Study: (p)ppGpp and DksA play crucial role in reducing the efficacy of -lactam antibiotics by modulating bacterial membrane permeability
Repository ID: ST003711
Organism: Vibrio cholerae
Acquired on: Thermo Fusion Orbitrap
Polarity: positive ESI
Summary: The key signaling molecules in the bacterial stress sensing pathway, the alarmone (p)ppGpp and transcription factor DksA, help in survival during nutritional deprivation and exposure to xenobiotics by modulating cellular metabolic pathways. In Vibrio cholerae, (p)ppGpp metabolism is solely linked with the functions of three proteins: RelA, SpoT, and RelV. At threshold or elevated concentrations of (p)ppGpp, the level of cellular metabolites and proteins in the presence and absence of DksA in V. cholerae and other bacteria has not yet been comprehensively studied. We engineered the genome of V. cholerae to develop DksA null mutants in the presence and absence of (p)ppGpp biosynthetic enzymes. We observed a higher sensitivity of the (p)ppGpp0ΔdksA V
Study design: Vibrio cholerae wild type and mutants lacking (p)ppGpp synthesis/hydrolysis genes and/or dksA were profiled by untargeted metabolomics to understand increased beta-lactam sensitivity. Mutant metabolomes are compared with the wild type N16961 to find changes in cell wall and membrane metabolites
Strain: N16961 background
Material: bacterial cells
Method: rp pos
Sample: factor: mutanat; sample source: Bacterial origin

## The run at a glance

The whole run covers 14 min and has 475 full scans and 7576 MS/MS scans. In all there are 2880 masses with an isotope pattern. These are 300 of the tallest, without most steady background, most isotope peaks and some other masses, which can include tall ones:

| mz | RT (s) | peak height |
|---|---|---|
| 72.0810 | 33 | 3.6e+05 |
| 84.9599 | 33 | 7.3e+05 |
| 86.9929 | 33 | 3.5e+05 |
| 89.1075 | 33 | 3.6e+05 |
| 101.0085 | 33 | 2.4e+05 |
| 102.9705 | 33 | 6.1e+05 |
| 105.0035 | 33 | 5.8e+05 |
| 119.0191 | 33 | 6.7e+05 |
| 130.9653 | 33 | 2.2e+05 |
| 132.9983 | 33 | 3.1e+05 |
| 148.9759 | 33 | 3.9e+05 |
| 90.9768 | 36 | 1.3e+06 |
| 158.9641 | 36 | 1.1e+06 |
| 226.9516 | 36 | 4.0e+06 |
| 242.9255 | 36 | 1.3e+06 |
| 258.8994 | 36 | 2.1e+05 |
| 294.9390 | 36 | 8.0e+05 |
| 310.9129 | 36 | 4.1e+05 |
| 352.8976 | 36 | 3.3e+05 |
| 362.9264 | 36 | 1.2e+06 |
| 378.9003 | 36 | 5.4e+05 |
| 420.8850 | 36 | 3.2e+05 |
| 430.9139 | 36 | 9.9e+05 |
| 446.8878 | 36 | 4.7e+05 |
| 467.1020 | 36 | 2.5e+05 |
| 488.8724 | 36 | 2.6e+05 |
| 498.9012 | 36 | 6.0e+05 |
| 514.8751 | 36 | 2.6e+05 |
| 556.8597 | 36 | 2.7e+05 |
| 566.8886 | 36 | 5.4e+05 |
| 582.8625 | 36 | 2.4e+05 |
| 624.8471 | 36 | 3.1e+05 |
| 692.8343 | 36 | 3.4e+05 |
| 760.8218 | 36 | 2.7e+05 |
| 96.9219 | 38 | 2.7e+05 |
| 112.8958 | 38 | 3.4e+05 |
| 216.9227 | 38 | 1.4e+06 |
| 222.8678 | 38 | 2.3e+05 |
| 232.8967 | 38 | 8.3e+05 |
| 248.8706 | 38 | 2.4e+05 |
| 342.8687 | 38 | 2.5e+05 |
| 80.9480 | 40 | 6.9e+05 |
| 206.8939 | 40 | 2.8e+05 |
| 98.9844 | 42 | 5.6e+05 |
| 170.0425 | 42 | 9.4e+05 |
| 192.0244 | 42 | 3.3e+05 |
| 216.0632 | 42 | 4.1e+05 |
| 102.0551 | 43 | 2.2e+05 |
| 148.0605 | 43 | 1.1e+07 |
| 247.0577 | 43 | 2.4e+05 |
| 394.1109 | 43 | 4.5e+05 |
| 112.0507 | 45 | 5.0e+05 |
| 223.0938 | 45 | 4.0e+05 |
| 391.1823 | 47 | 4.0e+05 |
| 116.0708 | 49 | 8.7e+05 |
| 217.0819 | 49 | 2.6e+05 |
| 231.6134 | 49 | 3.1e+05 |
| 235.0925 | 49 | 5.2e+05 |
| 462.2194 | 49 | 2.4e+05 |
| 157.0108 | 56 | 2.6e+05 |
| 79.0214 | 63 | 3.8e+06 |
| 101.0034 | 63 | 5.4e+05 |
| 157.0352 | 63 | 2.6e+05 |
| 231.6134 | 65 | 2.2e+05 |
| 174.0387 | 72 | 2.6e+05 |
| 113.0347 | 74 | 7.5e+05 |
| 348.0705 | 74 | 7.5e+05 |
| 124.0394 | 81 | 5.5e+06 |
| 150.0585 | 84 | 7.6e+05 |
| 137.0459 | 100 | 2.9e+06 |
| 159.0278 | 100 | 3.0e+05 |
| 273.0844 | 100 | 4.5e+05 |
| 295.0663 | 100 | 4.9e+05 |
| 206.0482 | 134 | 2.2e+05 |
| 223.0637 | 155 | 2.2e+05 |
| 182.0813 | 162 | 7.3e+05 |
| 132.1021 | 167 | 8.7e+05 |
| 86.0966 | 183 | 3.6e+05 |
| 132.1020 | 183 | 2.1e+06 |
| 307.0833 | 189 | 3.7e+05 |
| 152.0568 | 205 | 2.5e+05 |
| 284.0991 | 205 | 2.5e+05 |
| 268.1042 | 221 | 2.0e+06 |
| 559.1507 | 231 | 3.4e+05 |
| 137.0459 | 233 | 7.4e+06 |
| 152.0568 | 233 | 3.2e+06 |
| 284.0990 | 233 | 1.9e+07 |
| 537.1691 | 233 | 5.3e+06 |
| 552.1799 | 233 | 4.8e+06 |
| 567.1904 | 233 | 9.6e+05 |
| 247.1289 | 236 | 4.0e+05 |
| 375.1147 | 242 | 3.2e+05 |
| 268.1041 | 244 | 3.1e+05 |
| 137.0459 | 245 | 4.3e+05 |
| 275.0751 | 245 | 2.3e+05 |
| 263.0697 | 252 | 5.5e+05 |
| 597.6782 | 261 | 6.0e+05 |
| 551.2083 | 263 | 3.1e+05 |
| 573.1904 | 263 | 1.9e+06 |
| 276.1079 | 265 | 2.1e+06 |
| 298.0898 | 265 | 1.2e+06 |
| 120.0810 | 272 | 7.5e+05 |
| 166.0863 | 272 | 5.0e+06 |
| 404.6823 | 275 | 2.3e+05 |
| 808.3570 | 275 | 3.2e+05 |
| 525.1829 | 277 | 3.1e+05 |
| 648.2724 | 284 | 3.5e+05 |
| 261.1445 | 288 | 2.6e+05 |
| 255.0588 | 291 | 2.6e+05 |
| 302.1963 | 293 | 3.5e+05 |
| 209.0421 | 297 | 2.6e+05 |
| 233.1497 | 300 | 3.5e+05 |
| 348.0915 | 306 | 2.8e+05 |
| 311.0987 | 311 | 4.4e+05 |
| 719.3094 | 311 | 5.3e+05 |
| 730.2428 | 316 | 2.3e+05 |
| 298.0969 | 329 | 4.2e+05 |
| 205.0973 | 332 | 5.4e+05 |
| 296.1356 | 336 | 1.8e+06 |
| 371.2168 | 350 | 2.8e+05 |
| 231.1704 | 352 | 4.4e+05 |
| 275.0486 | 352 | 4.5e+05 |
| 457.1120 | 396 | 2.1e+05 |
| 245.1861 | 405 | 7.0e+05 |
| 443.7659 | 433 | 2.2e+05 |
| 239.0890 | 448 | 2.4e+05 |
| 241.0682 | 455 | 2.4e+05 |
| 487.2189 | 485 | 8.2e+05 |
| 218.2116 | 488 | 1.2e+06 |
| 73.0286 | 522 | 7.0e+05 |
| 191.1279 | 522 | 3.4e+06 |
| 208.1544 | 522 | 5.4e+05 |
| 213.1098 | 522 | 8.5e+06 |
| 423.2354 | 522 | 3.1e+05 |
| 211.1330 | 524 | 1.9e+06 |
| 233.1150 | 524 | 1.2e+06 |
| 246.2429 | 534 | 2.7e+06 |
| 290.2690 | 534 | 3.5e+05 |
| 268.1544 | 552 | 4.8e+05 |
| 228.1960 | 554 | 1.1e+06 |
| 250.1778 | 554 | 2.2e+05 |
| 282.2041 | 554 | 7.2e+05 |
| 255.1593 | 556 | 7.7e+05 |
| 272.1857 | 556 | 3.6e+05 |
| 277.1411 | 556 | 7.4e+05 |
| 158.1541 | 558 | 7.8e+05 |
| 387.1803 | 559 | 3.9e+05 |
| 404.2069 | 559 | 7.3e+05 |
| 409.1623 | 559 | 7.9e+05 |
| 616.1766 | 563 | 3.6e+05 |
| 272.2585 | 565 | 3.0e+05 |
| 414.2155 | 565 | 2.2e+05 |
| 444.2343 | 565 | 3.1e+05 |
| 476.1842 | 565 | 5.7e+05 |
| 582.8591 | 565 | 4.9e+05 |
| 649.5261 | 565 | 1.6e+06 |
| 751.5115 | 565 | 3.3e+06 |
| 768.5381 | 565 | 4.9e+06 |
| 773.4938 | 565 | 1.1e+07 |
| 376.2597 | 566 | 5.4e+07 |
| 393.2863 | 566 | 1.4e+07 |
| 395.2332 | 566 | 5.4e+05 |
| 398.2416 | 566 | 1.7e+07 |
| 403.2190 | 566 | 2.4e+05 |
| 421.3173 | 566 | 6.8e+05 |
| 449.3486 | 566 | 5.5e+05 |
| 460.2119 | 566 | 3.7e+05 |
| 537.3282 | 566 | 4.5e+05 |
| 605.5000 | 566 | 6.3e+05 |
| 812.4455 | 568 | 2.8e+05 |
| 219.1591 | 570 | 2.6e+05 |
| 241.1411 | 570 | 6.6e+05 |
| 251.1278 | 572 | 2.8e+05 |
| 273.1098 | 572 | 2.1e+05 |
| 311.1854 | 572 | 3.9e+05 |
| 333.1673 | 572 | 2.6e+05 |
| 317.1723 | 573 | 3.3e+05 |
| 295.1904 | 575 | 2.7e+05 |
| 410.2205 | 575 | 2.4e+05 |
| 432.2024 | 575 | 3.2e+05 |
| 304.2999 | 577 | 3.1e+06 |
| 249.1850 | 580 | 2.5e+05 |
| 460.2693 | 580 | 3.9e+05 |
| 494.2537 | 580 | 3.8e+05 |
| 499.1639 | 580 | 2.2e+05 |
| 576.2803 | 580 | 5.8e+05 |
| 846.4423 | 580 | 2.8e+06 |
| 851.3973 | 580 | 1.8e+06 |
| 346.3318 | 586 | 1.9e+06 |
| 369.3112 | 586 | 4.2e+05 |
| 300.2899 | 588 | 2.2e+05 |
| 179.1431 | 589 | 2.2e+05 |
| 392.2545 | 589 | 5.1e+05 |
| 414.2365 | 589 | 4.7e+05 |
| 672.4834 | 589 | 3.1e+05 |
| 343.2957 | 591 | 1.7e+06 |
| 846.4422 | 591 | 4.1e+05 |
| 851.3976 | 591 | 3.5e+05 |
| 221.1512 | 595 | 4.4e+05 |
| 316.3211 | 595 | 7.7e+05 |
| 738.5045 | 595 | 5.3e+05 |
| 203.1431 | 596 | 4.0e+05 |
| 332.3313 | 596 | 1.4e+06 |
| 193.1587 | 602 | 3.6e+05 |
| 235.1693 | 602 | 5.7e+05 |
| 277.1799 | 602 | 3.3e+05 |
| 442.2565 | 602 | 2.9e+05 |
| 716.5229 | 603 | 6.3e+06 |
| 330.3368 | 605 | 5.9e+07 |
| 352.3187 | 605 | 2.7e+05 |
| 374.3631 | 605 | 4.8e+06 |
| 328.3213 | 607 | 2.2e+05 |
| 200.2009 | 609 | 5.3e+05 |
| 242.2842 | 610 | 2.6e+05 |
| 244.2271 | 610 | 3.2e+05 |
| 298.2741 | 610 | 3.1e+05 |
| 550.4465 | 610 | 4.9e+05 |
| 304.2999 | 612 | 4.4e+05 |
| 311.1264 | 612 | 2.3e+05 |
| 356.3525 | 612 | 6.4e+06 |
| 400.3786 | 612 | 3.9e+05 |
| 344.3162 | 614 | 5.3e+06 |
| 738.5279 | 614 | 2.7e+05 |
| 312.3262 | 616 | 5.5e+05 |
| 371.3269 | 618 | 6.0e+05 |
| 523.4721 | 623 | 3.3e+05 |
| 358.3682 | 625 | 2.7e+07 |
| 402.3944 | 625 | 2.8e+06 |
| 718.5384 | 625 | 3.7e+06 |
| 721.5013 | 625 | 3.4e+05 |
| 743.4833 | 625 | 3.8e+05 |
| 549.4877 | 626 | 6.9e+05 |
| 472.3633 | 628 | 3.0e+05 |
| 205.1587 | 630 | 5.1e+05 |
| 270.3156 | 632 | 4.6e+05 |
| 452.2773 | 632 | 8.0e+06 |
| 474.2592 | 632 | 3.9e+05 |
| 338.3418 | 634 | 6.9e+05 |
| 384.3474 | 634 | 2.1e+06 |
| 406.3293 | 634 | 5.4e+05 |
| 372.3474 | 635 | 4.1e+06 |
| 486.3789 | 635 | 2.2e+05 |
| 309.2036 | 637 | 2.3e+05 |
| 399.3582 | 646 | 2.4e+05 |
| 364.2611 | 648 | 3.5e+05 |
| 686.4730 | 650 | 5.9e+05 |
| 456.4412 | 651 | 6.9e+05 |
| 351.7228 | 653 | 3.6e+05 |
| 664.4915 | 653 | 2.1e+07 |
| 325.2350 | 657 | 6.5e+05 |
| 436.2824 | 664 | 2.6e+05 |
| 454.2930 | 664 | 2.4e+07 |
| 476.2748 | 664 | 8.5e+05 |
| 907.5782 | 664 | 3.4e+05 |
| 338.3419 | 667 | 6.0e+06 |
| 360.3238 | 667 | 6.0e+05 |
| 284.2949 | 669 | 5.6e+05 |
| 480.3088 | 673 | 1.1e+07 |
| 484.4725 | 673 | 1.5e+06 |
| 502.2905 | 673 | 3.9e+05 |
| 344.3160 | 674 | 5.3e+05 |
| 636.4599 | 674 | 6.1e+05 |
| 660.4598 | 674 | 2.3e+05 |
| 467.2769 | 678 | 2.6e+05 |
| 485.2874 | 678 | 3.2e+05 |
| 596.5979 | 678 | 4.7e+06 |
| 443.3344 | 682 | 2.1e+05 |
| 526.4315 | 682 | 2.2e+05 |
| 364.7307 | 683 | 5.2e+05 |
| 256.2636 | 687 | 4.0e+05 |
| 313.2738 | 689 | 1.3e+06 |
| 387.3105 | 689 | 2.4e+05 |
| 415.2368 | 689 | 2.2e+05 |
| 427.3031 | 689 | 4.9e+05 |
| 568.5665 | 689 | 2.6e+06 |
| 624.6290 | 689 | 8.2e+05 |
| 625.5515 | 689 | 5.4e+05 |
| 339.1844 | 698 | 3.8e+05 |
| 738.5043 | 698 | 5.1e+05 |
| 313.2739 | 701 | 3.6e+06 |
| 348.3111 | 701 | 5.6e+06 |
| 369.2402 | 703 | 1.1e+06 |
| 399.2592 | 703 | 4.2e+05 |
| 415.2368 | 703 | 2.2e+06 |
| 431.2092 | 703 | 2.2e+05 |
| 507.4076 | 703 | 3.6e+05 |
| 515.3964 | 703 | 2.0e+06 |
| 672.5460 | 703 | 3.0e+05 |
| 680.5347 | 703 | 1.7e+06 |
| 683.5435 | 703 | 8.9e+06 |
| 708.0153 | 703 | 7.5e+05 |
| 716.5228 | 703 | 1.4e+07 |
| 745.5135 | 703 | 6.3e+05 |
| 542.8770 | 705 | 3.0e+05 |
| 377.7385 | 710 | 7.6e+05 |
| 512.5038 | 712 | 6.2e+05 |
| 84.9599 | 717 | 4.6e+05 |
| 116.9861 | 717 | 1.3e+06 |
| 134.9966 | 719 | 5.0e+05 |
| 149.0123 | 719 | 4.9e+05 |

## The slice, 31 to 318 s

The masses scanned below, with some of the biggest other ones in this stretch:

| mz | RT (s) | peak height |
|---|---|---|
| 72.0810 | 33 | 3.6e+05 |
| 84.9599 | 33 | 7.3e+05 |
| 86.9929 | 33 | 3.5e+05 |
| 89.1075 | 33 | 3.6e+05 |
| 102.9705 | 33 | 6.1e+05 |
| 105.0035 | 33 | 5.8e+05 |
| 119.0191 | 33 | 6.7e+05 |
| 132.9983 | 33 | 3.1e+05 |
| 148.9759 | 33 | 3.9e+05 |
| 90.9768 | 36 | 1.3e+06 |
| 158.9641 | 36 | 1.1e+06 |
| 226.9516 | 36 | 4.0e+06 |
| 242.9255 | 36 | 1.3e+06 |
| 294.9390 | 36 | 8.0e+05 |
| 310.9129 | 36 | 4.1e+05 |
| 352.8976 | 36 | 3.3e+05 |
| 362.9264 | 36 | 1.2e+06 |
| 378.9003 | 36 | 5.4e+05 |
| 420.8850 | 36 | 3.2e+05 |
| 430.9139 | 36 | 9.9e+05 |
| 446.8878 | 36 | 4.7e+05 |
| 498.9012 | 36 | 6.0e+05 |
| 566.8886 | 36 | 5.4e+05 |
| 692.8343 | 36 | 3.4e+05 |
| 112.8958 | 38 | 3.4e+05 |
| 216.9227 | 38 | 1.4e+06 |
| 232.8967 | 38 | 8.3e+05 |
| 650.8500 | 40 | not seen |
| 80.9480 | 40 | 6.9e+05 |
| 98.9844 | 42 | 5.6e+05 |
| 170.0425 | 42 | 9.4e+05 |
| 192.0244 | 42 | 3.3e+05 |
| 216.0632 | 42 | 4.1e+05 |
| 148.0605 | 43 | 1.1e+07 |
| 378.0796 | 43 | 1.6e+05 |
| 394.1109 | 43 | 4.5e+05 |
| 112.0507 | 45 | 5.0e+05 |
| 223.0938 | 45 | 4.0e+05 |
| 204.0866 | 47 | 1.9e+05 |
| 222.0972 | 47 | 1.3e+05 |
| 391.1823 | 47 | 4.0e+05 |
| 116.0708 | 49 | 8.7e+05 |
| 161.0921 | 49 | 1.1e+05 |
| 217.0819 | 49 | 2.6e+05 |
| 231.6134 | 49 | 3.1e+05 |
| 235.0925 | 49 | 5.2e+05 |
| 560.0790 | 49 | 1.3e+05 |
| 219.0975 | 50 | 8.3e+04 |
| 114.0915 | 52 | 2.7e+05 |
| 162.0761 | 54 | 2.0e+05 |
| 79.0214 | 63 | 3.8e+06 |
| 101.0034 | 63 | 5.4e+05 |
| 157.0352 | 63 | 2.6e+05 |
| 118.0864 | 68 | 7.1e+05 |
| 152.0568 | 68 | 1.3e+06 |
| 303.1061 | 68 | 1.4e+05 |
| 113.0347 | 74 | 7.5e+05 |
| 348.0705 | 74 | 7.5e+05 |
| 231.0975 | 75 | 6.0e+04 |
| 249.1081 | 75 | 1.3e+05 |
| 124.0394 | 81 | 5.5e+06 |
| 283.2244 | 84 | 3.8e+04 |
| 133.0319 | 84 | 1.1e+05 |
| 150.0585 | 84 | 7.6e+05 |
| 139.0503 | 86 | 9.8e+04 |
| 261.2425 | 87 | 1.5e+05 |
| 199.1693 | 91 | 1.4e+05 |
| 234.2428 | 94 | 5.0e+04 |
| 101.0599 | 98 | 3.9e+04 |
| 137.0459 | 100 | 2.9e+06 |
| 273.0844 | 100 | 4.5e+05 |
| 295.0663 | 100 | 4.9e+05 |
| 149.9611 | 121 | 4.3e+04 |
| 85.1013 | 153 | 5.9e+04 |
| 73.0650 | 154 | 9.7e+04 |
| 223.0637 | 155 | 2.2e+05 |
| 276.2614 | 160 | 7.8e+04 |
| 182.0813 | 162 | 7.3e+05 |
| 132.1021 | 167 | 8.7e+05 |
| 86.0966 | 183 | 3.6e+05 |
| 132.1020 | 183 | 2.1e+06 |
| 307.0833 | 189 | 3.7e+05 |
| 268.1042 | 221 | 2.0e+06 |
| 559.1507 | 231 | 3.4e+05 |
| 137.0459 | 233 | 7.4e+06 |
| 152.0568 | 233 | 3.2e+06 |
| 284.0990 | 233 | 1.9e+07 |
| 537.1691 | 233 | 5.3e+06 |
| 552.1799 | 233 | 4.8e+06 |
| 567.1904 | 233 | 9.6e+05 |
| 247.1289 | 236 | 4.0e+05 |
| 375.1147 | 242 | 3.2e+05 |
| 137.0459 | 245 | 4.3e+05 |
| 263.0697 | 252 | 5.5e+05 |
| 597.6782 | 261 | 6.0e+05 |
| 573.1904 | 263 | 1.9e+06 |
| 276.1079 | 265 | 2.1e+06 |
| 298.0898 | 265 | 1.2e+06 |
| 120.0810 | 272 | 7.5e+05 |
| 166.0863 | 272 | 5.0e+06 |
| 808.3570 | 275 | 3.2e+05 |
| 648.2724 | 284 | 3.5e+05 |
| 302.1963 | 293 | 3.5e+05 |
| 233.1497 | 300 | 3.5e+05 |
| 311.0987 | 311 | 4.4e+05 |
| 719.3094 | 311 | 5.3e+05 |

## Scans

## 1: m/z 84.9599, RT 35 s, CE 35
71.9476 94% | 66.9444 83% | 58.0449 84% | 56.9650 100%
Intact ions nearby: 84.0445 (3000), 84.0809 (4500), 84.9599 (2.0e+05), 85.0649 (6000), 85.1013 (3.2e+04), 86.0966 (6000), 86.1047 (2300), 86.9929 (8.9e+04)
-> Likely inorganic or metal-containing ion. This scan alone may not settle the call. Estimated probability 0.78.

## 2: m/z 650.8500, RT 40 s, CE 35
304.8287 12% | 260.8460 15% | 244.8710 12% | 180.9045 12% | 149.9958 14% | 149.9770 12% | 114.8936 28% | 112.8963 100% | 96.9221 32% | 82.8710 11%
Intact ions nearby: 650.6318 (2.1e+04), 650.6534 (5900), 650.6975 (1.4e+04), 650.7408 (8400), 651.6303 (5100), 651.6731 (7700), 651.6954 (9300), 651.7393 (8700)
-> Likely inorganic or metal-containing ion. Estimated probability 0.65.

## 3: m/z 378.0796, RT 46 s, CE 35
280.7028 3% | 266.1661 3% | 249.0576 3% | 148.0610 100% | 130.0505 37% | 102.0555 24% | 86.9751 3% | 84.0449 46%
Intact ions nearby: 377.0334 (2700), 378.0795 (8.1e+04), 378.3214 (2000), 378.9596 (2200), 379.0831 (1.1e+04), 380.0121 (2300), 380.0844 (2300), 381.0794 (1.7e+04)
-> Precursor ion composition C21H16NO4S+; no structure assigned.
Annotated peaks: 130.0505: C5H8NO3+; 84.0449: C4H6NO+

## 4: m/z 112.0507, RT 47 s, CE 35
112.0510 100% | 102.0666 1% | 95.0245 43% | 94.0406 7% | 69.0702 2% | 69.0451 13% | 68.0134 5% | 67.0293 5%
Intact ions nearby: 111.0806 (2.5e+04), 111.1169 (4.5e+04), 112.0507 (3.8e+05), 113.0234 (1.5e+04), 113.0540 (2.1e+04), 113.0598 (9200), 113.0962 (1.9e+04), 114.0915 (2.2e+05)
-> [M+H]+ of Cytosine (C4H5N3O); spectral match. [nH]1c(O)nccc1=N.
Annotated peaks: 112.0510: precursor; 95.0245: C4H3N2O+ loss of NH3; 94.0406: C4H4N3+ loss of H2O; 69.0451: C3H5N2+ loss of HNCO; 68.0134: C3H2NO+ loss of CH4N2; 67.0293: C3H3N2+ loss of CH3NO

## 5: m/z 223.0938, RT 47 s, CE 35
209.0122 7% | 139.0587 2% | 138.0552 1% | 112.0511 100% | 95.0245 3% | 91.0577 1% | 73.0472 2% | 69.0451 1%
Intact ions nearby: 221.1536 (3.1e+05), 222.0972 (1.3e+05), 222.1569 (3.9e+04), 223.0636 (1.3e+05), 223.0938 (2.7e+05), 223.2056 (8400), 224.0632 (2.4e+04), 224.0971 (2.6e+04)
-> Appears at about the same time as scan 4, and the two masses fit one molecule, C4H5N3O, as [M+H]+ there and [2M+H]+ here. That would make the ion C8H11N6O2+.
Annotated peaks: 112.0511: C4H6N3O+ loss of C4H5N3O

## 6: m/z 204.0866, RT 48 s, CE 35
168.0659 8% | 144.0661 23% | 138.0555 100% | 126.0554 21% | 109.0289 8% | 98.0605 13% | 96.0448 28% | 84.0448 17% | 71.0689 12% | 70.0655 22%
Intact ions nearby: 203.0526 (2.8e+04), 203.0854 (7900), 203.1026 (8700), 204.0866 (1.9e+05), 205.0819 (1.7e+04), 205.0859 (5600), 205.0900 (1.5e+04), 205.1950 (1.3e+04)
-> Ion formula C8H14NO5+; adduct and structure open. Estimated probability 1.00.
Annotated peaks: 168.0659: C8H10NO3+ loss of 2 H2O; 144.0661: C6H10NO3+ loss of C2H4O2; 138.0555: C7H8NO2+; 126.0554: C6H8NO2+ loss of C2H6O3; 109.0289: C6H5O2+; 98.0605: C5H8NO+ loss of C3H6O4; 96.0448: C5H6NO+ loss of C3H8O4; 84.0448: C4H6NO+ loss of C4H8O4; 70.0655: C4H8N+ loss of C4H6O5

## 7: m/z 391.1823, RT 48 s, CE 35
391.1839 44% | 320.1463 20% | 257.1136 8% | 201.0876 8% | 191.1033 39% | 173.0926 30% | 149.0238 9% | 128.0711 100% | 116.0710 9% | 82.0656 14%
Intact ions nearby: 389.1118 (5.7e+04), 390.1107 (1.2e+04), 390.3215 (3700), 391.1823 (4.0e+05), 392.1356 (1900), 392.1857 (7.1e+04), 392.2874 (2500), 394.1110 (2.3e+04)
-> Ion C15H27N4O8+, likely [M+H]+ of C15H26N4O8; structure open. Estimated probability 0.99.
Annotated peaks: 391.1839: precursor; 320.1463: C12H22N3O7+ loss of C3H5NO; 257.1136: C11H17N2O5+ loss of C4H10N2O3; 201.0876: C8H13N2O4+ loss of C7H14N2O4; 191.1033: C7H15N2O4+; 173.0926: C7H13N2O3+; 149.0238: C8H5O3+; 128.0711: C6H10NO2+; 116.0710: C5H10NO2+; 82.0656: C5H8N+
Ranked candidates for C15H26N4O8 [M+H]+: alanyl-gamma-glutamyl-meso-diaminopimelic acid, CC(N)C(=O)NC(CCC(=O)NC(CCCC(N)C(=O)O)C(=O)O)C(=O)O: 48%; CC(NC(=O)C(CCCC(N)C(=O)O)NC(=O)CCC(N)C(=O)O)C(=O)O: 7%; not listed: 45%

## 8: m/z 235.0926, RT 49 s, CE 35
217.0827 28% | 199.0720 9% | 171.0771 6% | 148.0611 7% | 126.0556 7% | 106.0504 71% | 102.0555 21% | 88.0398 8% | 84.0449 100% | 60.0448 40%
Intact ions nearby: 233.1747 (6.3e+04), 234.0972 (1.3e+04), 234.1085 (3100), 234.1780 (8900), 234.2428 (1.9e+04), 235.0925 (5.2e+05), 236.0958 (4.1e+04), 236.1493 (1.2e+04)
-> [M+H]+ of C8H14N2O6; a weak lead is H-glu-ser-oh, NC(CCC(=O)O)C(=O)NC(CO)C(=O)O or something close to it. Estimated probability 0.70. Likely class: Carboxylic acids and derivatives.
Annotated peaks: 217.0827: C8H13N2O5+ loss of H2O; 199.0720: C8H11N2O4+ loss of 2 H2O; 171.0771: C7H11N2O3+ loss of CH2O2 + H2O; 148.0611: C5H10NO4+ loss of C3H5NO2; 126.0556: C6H8NO2+ loss of C2H7NO4; 106.0504: C3H8NO3+ loss of C5H7NO3; 102.0555: C4H8NO2+ loss of C4H7NO4; 88.0398: C3H6NO2+ loss of C5H9NO4; 84.0449: C4H6NO+ loss of C4H9NO5; 60.0448: C2H6NO+ loss of C6H9NO5

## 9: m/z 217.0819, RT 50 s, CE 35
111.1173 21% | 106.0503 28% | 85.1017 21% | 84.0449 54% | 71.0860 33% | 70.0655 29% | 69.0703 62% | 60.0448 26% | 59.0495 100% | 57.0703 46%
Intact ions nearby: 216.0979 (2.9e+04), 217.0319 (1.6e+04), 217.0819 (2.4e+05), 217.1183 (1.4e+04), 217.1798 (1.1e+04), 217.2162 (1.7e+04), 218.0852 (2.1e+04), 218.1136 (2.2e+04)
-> Comes out with scan 8, and together they fit one molecule, C8H14N2O6, as [M+H]+ there and [M+H-H2O]+ here. The ion is then C8H13N2O5+.
Annotated peaks: 106.0503: C3H8NO3+ loss of C5H5NO2; 85.1017: C6H13+ loss of C2N2O5; 84.0449: C4H6NO+ loss of C4H7NO4; 71.0860: C5H11+ loss of C3H2N2O5; 70.0655: C4H8N+ loss of C4H5NO5; 69.0703: C5H9+ loss of C3H4N2O5; 60.0448: C2H6NO+ loss of C6H7NO4; 59.0495: C3H7O+ loss of C5H6N2O4; 57.0703: C4H9+ loss of C4H4N2O5

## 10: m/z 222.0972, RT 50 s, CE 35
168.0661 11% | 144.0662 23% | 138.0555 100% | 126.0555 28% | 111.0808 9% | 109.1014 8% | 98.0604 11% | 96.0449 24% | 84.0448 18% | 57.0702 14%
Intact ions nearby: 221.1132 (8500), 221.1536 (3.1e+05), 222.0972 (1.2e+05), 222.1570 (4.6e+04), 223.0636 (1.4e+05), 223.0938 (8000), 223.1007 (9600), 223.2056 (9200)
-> [M+H]+ of C8H15NO6; a weak lead is N-acetylglucosamine, CC(=O)NC1C(O)OC(CO)C(O)C1O or something close to it. Estimated probability 0.70. Likely class: Organooxygen compounds.
Annotated peaks: 168.0661: C8H10NO3+ loss of 3 H2O; 144.0662: C6H10NO3+ loss of C2H6O3; 138.0555: C7H8NO2+; 126.0555: C6H8NO2+; 111.0808: C7H11O+ loss of CH5NO5; 98.0604: C5H8NO+ loss of C3H8O5; 96.0449: C5H6NO+; 84.0448: C4H6NO+ loss of C4H10O5; 57.0702: C4H9+ loss of C4H7NO6

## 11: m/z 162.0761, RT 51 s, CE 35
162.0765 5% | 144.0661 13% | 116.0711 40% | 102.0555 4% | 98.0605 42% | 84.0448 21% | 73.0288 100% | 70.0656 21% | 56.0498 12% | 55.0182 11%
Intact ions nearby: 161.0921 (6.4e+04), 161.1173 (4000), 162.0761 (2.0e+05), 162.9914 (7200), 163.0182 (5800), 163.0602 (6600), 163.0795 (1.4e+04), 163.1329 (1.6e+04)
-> Ion formula C6H12NO4+; adduct and structure open. Estimated probability 0.99.
Annotated peaks: 162.0765: precursor; 144.0661: C6H10NO3+ loss of H2O; 116.0711: C5H10NO2+ loss of CH2O2; 98.0605: C5H8NO+ loss of CH2O2 + H2O; 84.0448: C4H6NO+ loss of C2H6O3; 73.0288: C3H5O2+ loss of C3H7NO2; 70.0656: C4H8N+ loss of C2H4O4; 56.0498: C3H6N+ loss of C3H6O4; 55.0182: C3H3O+ loss of C3H9NO3

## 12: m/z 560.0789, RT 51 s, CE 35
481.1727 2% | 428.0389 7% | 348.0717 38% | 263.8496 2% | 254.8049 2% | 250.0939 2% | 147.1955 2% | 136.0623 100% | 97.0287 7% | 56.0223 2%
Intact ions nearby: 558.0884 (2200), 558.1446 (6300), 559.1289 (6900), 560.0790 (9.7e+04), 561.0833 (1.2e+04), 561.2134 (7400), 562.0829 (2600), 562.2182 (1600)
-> Adenosine 5'-diphosphoribose, Nc1ncnc2c1ncn2C1OC(COP(=O)(O)OP(=O)(O)OCC(O)C(O)C(O)C=O)C(O)C1O or a close isomer (C15H23N5O14P2, [M+H]+). Estimated probability 1.00. Likely class: Purine nucleotides.
Annotated peaks: 428.0389: C10H16N5O10P2+ loss of C5H8O4; 136.0623: C5H6N5+; 97.0287: C5H5O2+
Ranked candidates for C15H23N5O14P2 [M+H]+: Adenosine 5'-diphosphoribose, Nc1ncnc2c1ncn2C1OC(COP(=O)(O)OP(=O)(O)OCC2OC(O)C(O)C2O)C(O)C1O: 13%; not listed: 87%

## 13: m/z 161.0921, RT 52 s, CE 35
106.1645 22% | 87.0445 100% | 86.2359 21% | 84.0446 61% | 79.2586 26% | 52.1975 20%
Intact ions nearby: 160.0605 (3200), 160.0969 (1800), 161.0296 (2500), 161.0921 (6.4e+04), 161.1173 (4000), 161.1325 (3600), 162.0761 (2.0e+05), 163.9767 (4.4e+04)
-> Ion formula C6H13N2O3+; adduct and structure open. This scan alone may not settle the call. Estimated probability 0.97.
Annotated peaks: 87.0445: C4H7O2+ loss of C2H6N2O; 84.0446: C4H6NO+ loss of C2H7NO2

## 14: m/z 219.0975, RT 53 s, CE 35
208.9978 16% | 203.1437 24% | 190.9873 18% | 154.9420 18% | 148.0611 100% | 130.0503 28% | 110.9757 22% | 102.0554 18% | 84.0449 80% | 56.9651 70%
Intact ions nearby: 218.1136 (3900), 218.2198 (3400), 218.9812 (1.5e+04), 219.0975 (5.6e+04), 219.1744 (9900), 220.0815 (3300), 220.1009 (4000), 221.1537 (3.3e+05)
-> Ion C8H15N2O5+, likely [M+H]+ of C8H14N2O5; structure open. Estimated probability 0.99.
Annotated peaks: 148.0611: C5H10NO4+ loss of C3H5NO; 130.0503: C5H8NO3+ loss of C3H7NO2; 102.0554: C4H8NO2+ loss of C4H7NO3; 84.0449: C4H6NO+ loss of C4H9NO4
Ranked candidates for C8H14N2O5 [M+H]+: Alanine glutamate, CC(N)C(=O)NC(CCC(=O)O)C(=O)O: 47%; not listed: 53%

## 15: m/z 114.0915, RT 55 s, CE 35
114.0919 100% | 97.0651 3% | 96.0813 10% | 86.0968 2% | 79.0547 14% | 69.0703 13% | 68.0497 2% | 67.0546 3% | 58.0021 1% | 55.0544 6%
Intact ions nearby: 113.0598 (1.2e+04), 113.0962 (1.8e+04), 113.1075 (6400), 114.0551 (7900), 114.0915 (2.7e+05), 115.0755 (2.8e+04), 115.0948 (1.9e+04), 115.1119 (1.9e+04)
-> Ion formula C6H12NO+; adduct and structure open. Estimated probability 1.00.
Annotated peaks: 114.0919: precursor; 97.0651: C6H9O+ loss of NH3; 96.0813: C6H10N+ loss of H2O; 86.0968: C5H12N+ loss of CO; 79.0547: C6H7+ loss of H2O + NH3; 69.0703: C5H9+ loss of CH3NO; 68.0497: C4H6N+ loss of C2H6O; 67.0546: C5H7+ loss of CH5NO; 55.0544: C4H7+ loss of C2H5NO

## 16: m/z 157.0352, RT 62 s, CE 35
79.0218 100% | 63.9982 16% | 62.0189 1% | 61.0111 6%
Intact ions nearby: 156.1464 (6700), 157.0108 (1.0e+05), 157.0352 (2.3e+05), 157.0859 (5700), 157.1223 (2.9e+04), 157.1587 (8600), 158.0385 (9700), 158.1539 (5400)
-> Ion formula C4H13O2S2+; adduct and structure open. Estimated probability 0.98.
Annotated peaks: 79.0218: C2H7OS+ loss of C2H6OS; 61.0111: C2H5S+

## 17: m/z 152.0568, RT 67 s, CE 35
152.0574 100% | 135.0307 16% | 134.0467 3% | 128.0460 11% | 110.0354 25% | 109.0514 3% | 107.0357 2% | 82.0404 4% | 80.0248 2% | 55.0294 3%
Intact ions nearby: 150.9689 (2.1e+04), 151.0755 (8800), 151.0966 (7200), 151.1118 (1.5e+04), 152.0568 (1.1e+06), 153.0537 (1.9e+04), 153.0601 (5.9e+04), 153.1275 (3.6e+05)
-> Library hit: guanine; C5H5N5O; [M+H]+; Nc1nc2nc[nH]c2c(=O)[nH]1.
Annotated peaks: 152.0574: precursor; 135.0307: C5H3N4O+ loss of NH3; 134.0467: C5H4N5+ loss of H2O; 110.0354: C4H4N3O+ loss of CH2N2; 109.0514: C4H5N4+ loss of HNCO

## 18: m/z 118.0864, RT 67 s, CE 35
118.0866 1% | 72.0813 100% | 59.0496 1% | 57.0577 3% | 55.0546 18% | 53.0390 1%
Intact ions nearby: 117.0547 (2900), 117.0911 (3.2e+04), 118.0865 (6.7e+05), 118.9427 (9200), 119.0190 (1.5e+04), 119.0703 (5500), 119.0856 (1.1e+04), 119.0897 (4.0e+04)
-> Ion formula C5H12NO2+; adduct and structure open. Estimated probability 1.00.
Annotated peaks: 118.0866: precursor; 72.0813: C4H10N+ loss of CH2O2; 55.0546: C4H7+ loss of CH5NO2

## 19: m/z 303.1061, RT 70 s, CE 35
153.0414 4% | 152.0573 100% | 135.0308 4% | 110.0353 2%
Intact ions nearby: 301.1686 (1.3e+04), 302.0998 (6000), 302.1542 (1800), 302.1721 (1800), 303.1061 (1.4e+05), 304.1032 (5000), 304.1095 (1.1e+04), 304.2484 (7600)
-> Comes out with scan 17, and together they fit one molecule, C5H5N5O, as [M+H]+ there and [2M+H]+ here. So this ion is probably C10H11N10O2+.
Annotated peaks: 153.0414: C5H5N4O2+ loss of C5H6N6; 152.0573: C5H6N5O+ loss of C5H5N5O; 135.0308: C5H3N4O+ loss of C5H8N6O

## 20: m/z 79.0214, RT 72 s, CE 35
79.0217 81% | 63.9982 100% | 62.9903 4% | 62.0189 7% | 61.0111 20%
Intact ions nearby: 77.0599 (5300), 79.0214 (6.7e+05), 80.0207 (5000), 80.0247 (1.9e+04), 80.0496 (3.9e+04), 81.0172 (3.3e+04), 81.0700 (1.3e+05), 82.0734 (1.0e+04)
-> Dimethyl sulfoxide, C[S+](C)[O-]; C2H6OS, [M+H]+. No standard was run. Estimated probability 0.90.
Annotated peaks: 79.0217: precursor; 62.9903: CH3OS+ loss of CH4; 61.0111: C2H5S+ loss of H2O
Ranked candidates for C2H6OS [M+H]+: Dimethyl sulfoxide, C[S+](C)[O-]: 90%; not listed: 10%

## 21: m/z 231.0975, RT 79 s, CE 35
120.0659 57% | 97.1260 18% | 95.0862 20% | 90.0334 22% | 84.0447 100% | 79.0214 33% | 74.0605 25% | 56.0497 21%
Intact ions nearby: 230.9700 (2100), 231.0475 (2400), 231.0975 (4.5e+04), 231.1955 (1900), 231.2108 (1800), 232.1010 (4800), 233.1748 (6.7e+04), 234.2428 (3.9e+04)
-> Ion formula C9H15N2O5+; adduct and structure open. Estimated probability 1.00.
Annotated peaks: 120.0659: C4H10NO3+ loss of C5H5NO2; 95.0862: C7H11+ loss of C2H4N2O5; 90.0334: C6H4N+; 84.0447: C4H6NO+ loss of C5H9NO4; 74.0605: C3H8NO+ loss of C6H7NO4; 56.0497: C3H6N+ loss of C6H9NO5
Ranked candidates: CC(O)C(NC(=O)C1CCC(=O)N1)C(=O)O as [M+H]+: 32%; Glu-Thr, CC(O)C(NC(=O)C(N)CCC(=O)O)C(=O)O as [M+H-H2O]+: 4%; not listed: 64%

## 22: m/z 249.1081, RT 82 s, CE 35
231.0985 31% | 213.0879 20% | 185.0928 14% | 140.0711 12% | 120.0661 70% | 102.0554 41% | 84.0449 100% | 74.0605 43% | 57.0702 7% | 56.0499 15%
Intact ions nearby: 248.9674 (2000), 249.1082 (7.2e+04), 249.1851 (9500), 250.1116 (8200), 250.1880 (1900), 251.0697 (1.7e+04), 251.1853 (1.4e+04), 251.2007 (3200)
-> [M+H]+ of C9H16N2O6, probably gamma-glutamylthreonine, CC(O)C(NC(=O)CCC(N)C(=O)O)C(=O)O. Estimated probability 0.76.
Annotated peaks: 231.0985: C9H15N2O5+ loss of H2O; 213.0879: C9H13N2O4+ loss of 2 H2O; 185.0928: C8H13N2O3+ loss of CH2O2 + H2O; 140.0711: C7H10NO2+ loss of C2H7NO4; 120.0661: C4H10NO3+ from *NC(C(=O)O)C(C)O; 102.0554: C4H8NO2+ from *CCC(N)C(=O)O; 84.0449: C4H6NO+ loss of C5H11NO5; 74.0605: C3H8NO+ loss of C6H9NO5; 57.0702: C4H9+ loss of C5H8N2O6; 56.0499: C3H6N+ loss of C6H11NO6
Ranked candidates for C9H16N2O6 [M+H]+: gamma-glutamylthreonine, CC(O)C(NC(=O)CCC(N)C(=O)O)C(=O)O: 76%; not listed: 24%

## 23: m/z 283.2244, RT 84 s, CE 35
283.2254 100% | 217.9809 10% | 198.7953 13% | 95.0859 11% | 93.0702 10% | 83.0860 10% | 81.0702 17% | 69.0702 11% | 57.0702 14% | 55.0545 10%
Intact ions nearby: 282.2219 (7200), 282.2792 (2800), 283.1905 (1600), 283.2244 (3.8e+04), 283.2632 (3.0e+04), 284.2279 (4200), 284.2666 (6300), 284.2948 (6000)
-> Ion C15H32NaO3+, likely [M+Na]+ of C15H32O3; structure open. Estimated probability 0.90. Likely class: Organooxygen compounds. Another ion of the same compound would help confirm this.
Annotated peaks: 283.2254: precursor; 95.0859: C7H11+; 93.0702: C7H9+; 83.0860: C6H11+; 81.0702: C6H9+; 69.0702: C5H9+; 57.0702: C4H9+; 55.0545: C4H7+

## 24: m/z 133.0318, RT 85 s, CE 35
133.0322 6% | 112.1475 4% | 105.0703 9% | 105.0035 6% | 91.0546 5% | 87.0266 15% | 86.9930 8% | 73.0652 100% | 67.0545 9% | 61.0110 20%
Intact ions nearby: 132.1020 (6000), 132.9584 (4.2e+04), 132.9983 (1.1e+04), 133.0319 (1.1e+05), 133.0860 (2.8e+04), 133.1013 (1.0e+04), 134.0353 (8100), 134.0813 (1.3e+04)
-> Ion formula C5H9O2S+; adduct and structure open. Estimated probability 0.99.
Annotated peaks: 133.0322: precursor; 87.0266: C4H7S+ loss of CH2O2; 73.0652: C4H9O+ loss of COS; 67.0545: C5H7+ loss of H2O2S; 61.0110: C2H5S+ loss of C3H4O2
Ranked candidates for C5H8O2S [M+H]+: C=CCOC(=O)SC (in silico): 6%; 4,4-dimethyl-1,3-oxathiolan-2-one, CC1(C)COC(=O)S1: 5%; not listed: 89%

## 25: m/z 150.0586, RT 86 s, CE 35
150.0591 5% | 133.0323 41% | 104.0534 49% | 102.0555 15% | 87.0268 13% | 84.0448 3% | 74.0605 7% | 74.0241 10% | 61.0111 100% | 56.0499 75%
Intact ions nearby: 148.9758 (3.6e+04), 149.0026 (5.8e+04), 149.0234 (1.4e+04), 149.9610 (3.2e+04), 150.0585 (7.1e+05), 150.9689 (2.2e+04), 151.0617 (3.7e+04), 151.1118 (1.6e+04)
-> Level 2: Methionine | C5H11NO2S | [M+H]+ | CSCCC(N)C(=O)O.
Annotated peaks: 150.0591: precursor; 133.0323: C5H9O2S+ loss of NH3; 104.0534: C4H10NS+ loss of CH2O2; 102.0555: C4H8NO2+ loss of CH4S; 87.0268: C4H7S+ loss of CH5NO2; 84.0448: C4H6NO+; 74.0605: C3H8NO+ loss of C2H4OS; 74.0241: C2H4NO2+ loss of C3H8S; 61.0111: C2H5S+ loss of C3H7NO2; 56.0499: C3H6N+ loss of C2H6O2S

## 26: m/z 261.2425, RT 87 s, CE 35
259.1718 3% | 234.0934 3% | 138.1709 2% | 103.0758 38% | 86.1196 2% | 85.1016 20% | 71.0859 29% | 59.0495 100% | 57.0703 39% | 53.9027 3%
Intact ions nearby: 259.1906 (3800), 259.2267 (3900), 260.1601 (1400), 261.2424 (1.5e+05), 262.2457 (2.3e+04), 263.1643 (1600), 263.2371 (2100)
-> Ion C15H33O3+, likely [M+H]+ of C15H32O3; structure open. Estimated probability 0.97.
Annotated peaks: 103.0758: C5H11O2+ loss of C10H22O; 85.1016: C6H13+ loss of C9H20O3; 71.0859: C5H11+ loss of C10H22O3; 59.0495: C3H7O+; 57.0703: C4H9+
Ranked candidates for C15H32O3 [M+H]+: 1-[2-(2-methoxyethoxy)ethoxy]decane, CCCCCCCCCCOCCOCCOC: 45%; not listed: 55%

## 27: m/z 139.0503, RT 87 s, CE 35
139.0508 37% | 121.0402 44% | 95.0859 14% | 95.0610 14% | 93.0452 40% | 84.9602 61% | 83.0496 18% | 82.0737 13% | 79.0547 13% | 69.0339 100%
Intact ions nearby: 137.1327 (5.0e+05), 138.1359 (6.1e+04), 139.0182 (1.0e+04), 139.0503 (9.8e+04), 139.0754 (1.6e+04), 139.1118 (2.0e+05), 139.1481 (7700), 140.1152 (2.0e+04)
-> Ion C6H7N2O2+, likely [M+H]+ of C6H6N2O2; structure open. Estimated probability 0.96.
Annotated peaks: 139.0508: precursor; 121.0402: C6H5N2O+ loss of H2O; 95.0610: C5H7N2+ loss of CO2; 93.0452: C5H5N2+ loss of CH2O2; 83.0496: C5H7O+ loss of CN2O; 69.0339: C4H5O+ loss of C2H2N2O
Ranked candidates for C6H6N2O2 [M+H]+: Urocanic acid, O=C(O)C=Cc1cnc[nH]1: 44%; 2-(1H-pyrimidin-6-ylidene)acetic acid, O=C(O)C=C1C=CN=CN1: 10%; 2-cyanoethyl-isoxazolin-5-one, N#CCCC1=NOC(=O)C1: 3%; 1H-1,4-diazepine-7-carboxylic acid, O=C(O)C1=CC=NC=CN1: 3%; 3-imino-4H-pyridine-2-carboxylic acid, N=C1CC=CN=C1C(=O)O: 3%; not listed: 37%

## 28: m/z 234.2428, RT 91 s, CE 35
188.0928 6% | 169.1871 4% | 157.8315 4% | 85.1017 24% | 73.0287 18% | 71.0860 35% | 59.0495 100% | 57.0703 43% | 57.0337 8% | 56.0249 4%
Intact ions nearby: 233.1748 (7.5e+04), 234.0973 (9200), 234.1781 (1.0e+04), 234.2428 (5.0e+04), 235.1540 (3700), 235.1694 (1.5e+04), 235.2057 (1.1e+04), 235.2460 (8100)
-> Ion C13H32NO2+, likely [M+NH4]+ of C13H28O2; structure open. Estimated probability 0.92. Likely class: Organooxygen compounds.
Annotated peaks: 85.1017: C6H13+; 71.0860: C5H11+; 59.0495: C3H7O+; 57.0703: C4H9+; 57.0337: C3H5O+

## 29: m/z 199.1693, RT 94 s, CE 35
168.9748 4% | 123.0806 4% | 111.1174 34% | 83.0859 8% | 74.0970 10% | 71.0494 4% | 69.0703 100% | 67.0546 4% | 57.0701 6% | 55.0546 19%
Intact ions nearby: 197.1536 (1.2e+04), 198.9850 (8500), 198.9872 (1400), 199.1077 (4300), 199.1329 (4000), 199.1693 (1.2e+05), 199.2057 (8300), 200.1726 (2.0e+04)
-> Ion formula C12H23O2+; adduct and structure open. Estimated probability 1.00.
Annotated peaks: 111.1174: C8H15+ loss of C4H8O2; 83.0859: C6H11+ loss of C6H12O2; 69.0703: C5H9+ loss of C7H14O2; 67.0546: C5H7+ loss of C7H16O2; 57.0701: C4H9+ loss of C8H14O2; 55.0546: C4H7+ loss of C8H16O2

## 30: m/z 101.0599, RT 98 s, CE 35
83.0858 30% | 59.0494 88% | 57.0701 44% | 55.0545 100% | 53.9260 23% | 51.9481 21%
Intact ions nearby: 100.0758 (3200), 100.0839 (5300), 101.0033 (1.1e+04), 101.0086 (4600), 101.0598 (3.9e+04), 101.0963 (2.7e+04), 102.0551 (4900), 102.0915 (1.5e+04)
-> Ion C5H9O2+, likely [M+H]+ of C5H8O2; structure open. Estimated probability 0.96.
Annotated peaks: 59.0494: C3H7O+ loss of C2H2O; 57.0701: C4H9+ loss of CO2; 55.0545: C4H7+ loss of CH2O2
Ranked candidates for C5H8O2 [M+H]+: 5-valerolactone, O=C1CCCCO1: 9%; 4-pentenoic acid, C=CCCC(=O)O: 8%; Gamma-Valerolactone, CC1CCC(=O)O1: 4%; CC1COC(=O)C1: 3%; not listed: 76%

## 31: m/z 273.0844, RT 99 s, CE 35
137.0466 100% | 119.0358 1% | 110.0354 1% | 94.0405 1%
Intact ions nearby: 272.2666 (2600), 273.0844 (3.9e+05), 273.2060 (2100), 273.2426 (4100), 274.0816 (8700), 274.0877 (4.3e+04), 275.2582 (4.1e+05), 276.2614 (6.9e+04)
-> Ion formula C10H9N8O2+; adduct and structure open. Estimated probability 0.98. Likely class: Imidazopyrimidines.
Annotated peaks: 137.0466: C5H5N4O+ loss of C5H4N4O

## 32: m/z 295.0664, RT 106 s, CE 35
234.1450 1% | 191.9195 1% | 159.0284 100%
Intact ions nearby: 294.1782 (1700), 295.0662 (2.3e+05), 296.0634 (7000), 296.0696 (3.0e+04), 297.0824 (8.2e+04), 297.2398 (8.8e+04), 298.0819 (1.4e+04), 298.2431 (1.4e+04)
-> [2M+Na]+ of C5H4N4O, probably Hypoxanthine, Oc1ncnc2nc[nH]c12. Another ion of the same compound would help confirm this. Estimated probability 0.76.
Annotated peaks: 159.0284: C5H4N4NaO+ loss of C5H4N4O

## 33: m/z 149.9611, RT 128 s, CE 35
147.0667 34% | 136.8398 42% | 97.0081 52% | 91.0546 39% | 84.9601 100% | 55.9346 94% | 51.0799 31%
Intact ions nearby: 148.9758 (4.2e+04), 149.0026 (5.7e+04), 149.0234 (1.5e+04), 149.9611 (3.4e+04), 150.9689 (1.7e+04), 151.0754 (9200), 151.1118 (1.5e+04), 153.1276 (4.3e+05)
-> Likely inorganic or metal-containing ion. This scan alone may not settle the call. Estimated probability 0.78.

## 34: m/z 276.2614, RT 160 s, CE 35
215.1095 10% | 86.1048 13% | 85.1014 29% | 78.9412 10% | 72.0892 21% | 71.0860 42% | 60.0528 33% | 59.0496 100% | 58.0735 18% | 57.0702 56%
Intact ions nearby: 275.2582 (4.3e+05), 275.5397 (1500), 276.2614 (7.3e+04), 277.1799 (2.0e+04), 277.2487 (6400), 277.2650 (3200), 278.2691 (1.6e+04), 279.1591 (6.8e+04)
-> Ion C16H35O3+, likely [M+H]+ of C16H34O3; structure open. What was isolated is the M+1 isotope of that ion. Estimated probability 0.92.

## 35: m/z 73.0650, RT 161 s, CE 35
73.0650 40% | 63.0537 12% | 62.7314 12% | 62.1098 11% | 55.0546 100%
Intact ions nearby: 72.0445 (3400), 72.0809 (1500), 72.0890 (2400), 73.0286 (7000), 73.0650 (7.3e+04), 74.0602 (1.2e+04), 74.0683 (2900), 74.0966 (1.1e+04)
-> Ion C4H9O+, likely [M+H]+ of C4H8O; structure open. Estimated probability 0.88.
Annotated peaks: 73.0650: precursor; 55.0546: C4H7+ loss of H2O
Ranked candidates for C4H8O [M+H]+: 2-methylpropanal, CC(C)C=O: 15%; Butanone, CCC(C)=O: 15%; Butanal, CCCC=O: 15%; not listed: 55%

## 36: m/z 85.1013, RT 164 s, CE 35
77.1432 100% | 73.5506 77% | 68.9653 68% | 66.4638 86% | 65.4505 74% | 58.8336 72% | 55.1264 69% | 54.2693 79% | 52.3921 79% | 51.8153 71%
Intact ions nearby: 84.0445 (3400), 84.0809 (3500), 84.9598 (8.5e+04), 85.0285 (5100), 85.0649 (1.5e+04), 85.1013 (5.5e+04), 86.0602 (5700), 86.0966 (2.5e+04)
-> Ion formula probably C6H13+. This scan alone may not settle the call. Much of the strong signal is not assigned to this ion. The spectrum may be mixed.

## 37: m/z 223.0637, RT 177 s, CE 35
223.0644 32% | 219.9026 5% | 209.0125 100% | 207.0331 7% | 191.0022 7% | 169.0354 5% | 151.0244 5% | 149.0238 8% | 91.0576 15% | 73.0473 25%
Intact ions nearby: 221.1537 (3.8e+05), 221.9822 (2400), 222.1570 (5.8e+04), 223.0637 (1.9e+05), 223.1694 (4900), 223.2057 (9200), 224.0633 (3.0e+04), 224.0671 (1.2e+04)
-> Likely metal adduct ion. Estimated probability 0.55.

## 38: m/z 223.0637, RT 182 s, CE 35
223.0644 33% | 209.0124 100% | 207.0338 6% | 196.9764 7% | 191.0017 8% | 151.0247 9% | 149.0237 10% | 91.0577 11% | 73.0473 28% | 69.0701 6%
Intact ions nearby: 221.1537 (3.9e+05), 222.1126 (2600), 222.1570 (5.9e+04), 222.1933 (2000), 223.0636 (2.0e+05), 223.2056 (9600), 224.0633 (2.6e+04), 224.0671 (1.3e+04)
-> Likely metal adduct ion. Estimated probability 0.55.

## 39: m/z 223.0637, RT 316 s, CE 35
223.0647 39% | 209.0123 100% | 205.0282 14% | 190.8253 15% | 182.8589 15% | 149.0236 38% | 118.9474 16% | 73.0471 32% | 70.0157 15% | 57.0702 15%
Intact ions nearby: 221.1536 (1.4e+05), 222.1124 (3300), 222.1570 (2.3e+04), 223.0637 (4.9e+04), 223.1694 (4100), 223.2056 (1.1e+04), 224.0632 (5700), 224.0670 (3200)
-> Low-mass fragments fit 57.0702 C4H9+.

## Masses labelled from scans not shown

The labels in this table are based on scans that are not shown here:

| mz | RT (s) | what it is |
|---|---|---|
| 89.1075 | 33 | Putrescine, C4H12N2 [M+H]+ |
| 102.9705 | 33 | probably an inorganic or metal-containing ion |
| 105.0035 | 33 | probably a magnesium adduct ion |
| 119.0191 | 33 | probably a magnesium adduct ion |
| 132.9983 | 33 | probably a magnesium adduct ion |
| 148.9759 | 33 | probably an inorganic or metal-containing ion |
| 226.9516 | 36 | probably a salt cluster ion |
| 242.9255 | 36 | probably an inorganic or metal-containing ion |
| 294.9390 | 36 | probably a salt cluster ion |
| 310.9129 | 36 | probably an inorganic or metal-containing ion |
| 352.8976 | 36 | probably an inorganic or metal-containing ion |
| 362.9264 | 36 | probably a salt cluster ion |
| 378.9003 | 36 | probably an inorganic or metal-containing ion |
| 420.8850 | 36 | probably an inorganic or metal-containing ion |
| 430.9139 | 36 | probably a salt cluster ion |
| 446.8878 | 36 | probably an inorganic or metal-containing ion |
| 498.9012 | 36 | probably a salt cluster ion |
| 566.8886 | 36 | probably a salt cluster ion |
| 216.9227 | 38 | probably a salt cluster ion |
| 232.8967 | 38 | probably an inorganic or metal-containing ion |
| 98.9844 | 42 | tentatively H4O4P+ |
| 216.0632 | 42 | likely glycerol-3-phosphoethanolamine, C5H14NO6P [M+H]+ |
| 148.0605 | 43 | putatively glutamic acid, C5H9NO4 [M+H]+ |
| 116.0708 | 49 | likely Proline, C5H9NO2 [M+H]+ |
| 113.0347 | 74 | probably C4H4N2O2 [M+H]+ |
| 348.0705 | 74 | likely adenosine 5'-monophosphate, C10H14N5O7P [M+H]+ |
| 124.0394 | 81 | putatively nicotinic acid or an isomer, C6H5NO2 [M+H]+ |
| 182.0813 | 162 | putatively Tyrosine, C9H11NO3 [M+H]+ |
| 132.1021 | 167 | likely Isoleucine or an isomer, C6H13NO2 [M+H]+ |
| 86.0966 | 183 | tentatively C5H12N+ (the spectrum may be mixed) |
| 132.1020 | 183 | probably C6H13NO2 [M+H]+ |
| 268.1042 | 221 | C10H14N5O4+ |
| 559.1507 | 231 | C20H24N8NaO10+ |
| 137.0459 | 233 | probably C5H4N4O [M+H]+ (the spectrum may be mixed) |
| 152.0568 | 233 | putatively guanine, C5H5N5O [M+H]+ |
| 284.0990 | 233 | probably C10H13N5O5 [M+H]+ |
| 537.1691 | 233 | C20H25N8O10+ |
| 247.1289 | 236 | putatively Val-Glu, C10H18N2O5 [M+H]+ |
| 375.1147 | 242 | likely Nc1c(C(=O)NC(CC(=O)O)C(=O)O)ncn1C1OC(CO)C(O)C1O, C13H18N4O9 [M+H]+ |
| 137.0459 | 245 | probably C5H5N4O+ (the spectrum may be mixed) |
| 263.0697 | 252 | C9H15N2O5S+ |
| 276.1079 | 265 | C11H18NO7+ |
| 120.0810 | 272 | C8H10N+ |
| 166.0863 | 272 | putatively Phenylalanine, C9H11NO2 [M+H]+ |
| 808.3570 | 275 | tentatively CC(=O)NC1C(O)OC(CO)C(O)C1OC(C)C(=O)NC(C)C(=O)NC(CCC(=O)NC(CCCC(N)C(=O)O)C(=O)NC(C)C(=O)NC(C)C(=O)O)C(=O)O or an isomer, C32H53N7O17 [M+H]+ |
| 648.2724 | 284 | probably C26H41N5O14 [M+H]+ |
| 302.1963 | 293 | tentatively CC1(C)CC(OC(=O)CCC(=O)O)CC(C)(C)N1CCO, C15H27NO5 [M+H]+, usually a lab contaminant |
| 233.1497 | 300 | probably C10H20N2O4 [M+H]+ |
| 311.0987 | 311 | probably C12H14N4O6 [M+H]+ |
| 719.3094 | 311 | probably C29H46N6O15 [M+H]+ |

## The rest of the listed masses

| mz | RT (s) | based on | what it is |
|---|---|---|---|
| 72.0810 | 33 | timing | probably [M+H-NH3]+ of the molecule that gives 89.1075 (Putrescine) |
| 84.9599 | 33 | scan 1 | probably an inorganic or metal-containing ion |
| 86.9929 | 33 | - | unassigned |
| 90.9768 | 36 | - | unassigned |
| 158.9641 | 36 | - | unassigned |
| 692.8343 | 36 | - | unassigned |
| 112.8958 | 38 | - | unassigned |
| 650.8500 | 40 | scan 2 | probably an inorganic or metal-containing ion (not in the survey scan, so doubtful) |
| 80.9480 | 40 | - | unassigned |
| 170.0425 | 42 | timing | probably [M+Na]+ of the molecule that gives 148.0605 (putatively glutamic acid) |
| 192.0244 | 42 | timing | probably [M+2Na-H]+ of the molecule that gives 148.0605 (putatively glutamic acid) |
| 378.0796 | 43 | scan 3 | C21H16NO4S+ |
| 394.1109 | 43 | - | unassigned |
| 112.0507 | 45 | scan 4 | putatively Cytosine, C4H5N3O [M+H]+ |
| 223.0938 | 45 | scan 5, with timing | probably [2M+H]+ of the molecule that gives 112.0507 (putatively Cytosine) |
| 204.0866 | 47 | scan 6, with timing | probably [M+H-H2O]+ of the molecule that gives 222.0972 (tentatively N-acetylglucosamine or an isomer) |
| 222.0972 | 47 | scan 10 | tentatively N-acetylglucosamine or an isomer, C8H15NO6 [M+H]+ |
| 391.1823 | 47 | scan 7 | probably C15H26N4O8 [M+H]+ |
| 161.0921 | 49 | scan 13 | probably C6H13N2O3+ |
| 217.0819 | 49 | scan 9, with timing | probably [M+H-H2O]+ of the molecule that gives 235.0925 (tentatively H-glu-ser-oh or an isomer) |
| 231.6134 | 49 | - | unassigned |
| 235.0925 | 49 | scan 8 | tentatively H-glu-ser-oh or an isomer, C8H14N2O6 [M+H]+ |
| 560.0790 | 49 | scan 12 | Adenosine 5'-diphosphoribose or an isomer, C15H23N5O14P2 [M+H]+ |
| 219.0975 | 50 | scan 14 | probably C8H14N2O5 [M+H]+ |
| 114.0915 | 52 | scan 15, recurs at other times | C6H12NO+ (perhaps background, or a peak's tail) |
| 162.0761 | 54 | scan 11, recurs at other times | C6H12NO4+ (perhaps background, or a peak's tail) |
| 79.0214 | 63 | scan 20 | Dimethyl sulfoxide, C2H6OS [M+H]+, usually a lab contaminant |
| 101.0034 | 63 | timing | probably [M+Na]+ of the molecule that gives 79.0214 (Dimethyl sulfoxide), usually a lab contaminant |
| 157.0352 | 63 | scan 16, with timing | probably [2M+H]+ of the molecule that gives 79.0214 (Dimethyl sulfoxide), usually a lab contaminant |
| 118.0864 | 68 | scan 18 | C5H12NO2+ |
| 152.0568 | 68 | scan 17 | putatively guanine, C5H5N5O [M+H]+ |
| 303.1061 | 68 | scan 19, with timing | probably [2M+H]+ of the molecule that gives 152.0568 (putatively guanine) |
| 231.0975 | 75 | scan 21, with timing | probably [M+H-H2O]+ of the molecule that gives 249.1081 (likely gamma-glutamylthreonine) |
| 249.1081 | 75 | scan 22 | likely gamma-glutamylthreonine, C9H16N2O6 [M+H]+ |
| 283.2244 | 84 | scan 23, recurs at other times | probably C15H32O3 [M+Na]+ (perhaps background, or a peak's tail) |
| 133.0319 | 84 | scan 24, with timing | probably [M+H-NH3]+ of the molecule that gives 150.0585 (putatively Methionine) |
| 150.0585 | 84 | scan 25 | putatively Methionine, C5H11NO2S [M+H]+ |
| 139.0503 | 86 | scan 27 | probably C6H6N2O2 [M+H]+ |
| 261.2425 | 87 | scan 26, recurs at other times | probably C15H32O3 [M+H]+ (perhaps background, or a peak's tail) |
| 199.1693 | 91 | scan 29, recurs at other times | C12H23O2+ (perhaps background, or a peak's tail) |
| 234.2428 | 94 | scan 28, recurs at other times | probably C13H28O2 [M+NH4]+ (perhaps background, or a peak's tail) |
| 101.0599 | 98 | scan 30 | probably C5H8O2 [M+H]+ |
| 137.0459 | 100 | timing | probably [M+H]+ of the molecule that gives 295.0663 (likely Hypoxanthine) |
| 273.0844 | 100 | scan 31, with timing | probably [2M+H]+ of the molecule that gives 295.0663 (likely Hypoxanthine) |
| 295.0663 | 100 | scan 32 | likely Hypoxanthine, C5H4N4O [2M+Na]+ |
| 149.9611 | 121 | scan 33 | probably an inorganic or metal-containing ion |
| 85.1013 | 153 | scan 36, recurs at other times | tentatively C6H13+ (the spectrum may be mixed) (perhaps background, or a peak's tail) |
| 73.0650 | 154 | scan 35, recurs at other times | probably C4H8O [M+H]+ (perhaps background, or a peak's tail) |
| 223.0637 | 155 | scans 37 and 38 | probably a metal adduct ion |
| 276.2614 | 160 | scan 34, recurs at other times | perhaps an isotope peak of C16H35O3+ (perhaps background, or a peak's tail) |
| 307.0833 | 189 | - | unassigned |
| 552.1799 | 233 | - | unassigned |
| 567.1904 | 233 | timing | probably [2M+H]+ of the molecule that gives 284.0990 (C10H13N5O5) |
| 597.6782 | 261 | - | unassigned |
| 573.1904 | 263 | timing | probably [2M+Na]+ of the molecule that gives 276.1079 (C11H17NO7) |
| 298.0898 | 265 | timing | probably [M+Na]+ of the molecule that gives 276.1079 (C11H17NO7) |

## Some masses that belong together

- At 33 s, 2 masses probably come from one molecule, Putrescine (C4H12N2): 89.1075 [M+H]+ and 72.0810 [M+H-NH3]+.
- At 43 s, 3 masses probably come from one molecule, putatively glutamic acid (C5H9NO4): 148.0605 [M+H]+, 170.0425 [M+Na]+ and 192.0244 [M+2Na-H]+.
- At 45 s, 2 masses probably come from one molecule, putatively Cytosine (C4H5N3O): 112.0507 [M+H]+ and 223.0938 [2M+H]+.
- At 47 s, 2 masses probably come from one molecule, tentatively N-acetylglucosamine or an isomer (C8H15NO6): 222.0972 [M+H]+ and 204.0866 [M+H-H2O]+.
- At 49 s, 2 masses probably come from one molecule, tentatively H-glu-ser-oh or an isomer (C8H14N2O6): 235.0925 [M+H]+ and 217.0819 [M+H-H2O]+.
- At 63 s, 3 masses probably come from one molecule, Dimethyl sulfoxide (C2H6OS), usually a lab contaminant: 79.0214 [M+H]+, 101.0034 [M+Na]+ and 157.0352 [2M+H]+.
- At 68 s, 2 masses probably come from one molecule, putatively guanine (C5H5N5O): 152.0568 [M+H]+ and 303.1061 [2M+H]+.
- At 75 s, 2 masses probably come from one molecule, likely gamma-glutamylthreonine (C9H16N2O6): 249.1081 [M+H]+ and 231.0975 [M+H-H2O]+.
- At 84 s, 2 masses probably come from one molecule, putatively Methionine (C5H11NO2S): 150.0585 [M+H]+ and 133.0319 [M+H-NH3]+.
- At 100 s, 3 masses probably come from one molecule, likely Hypoxanthine (C5H4N4O): 295.0663 [2M+Na]+, 137.0459 [M+H]+ and 273.0844 [2M+H]+.
- At 233 s, 2 masses probably come from one molecule, C10H13N5O5: 284.0990 [M+H]+ and 567.1904 [2M+H]+.
- At 265 s, 3 masses probably come from one molecule, C11H17NO7: 276.1079 [M+H]+, 298.0898 [M+Na]+ and 573.1904 [2M+Na]+.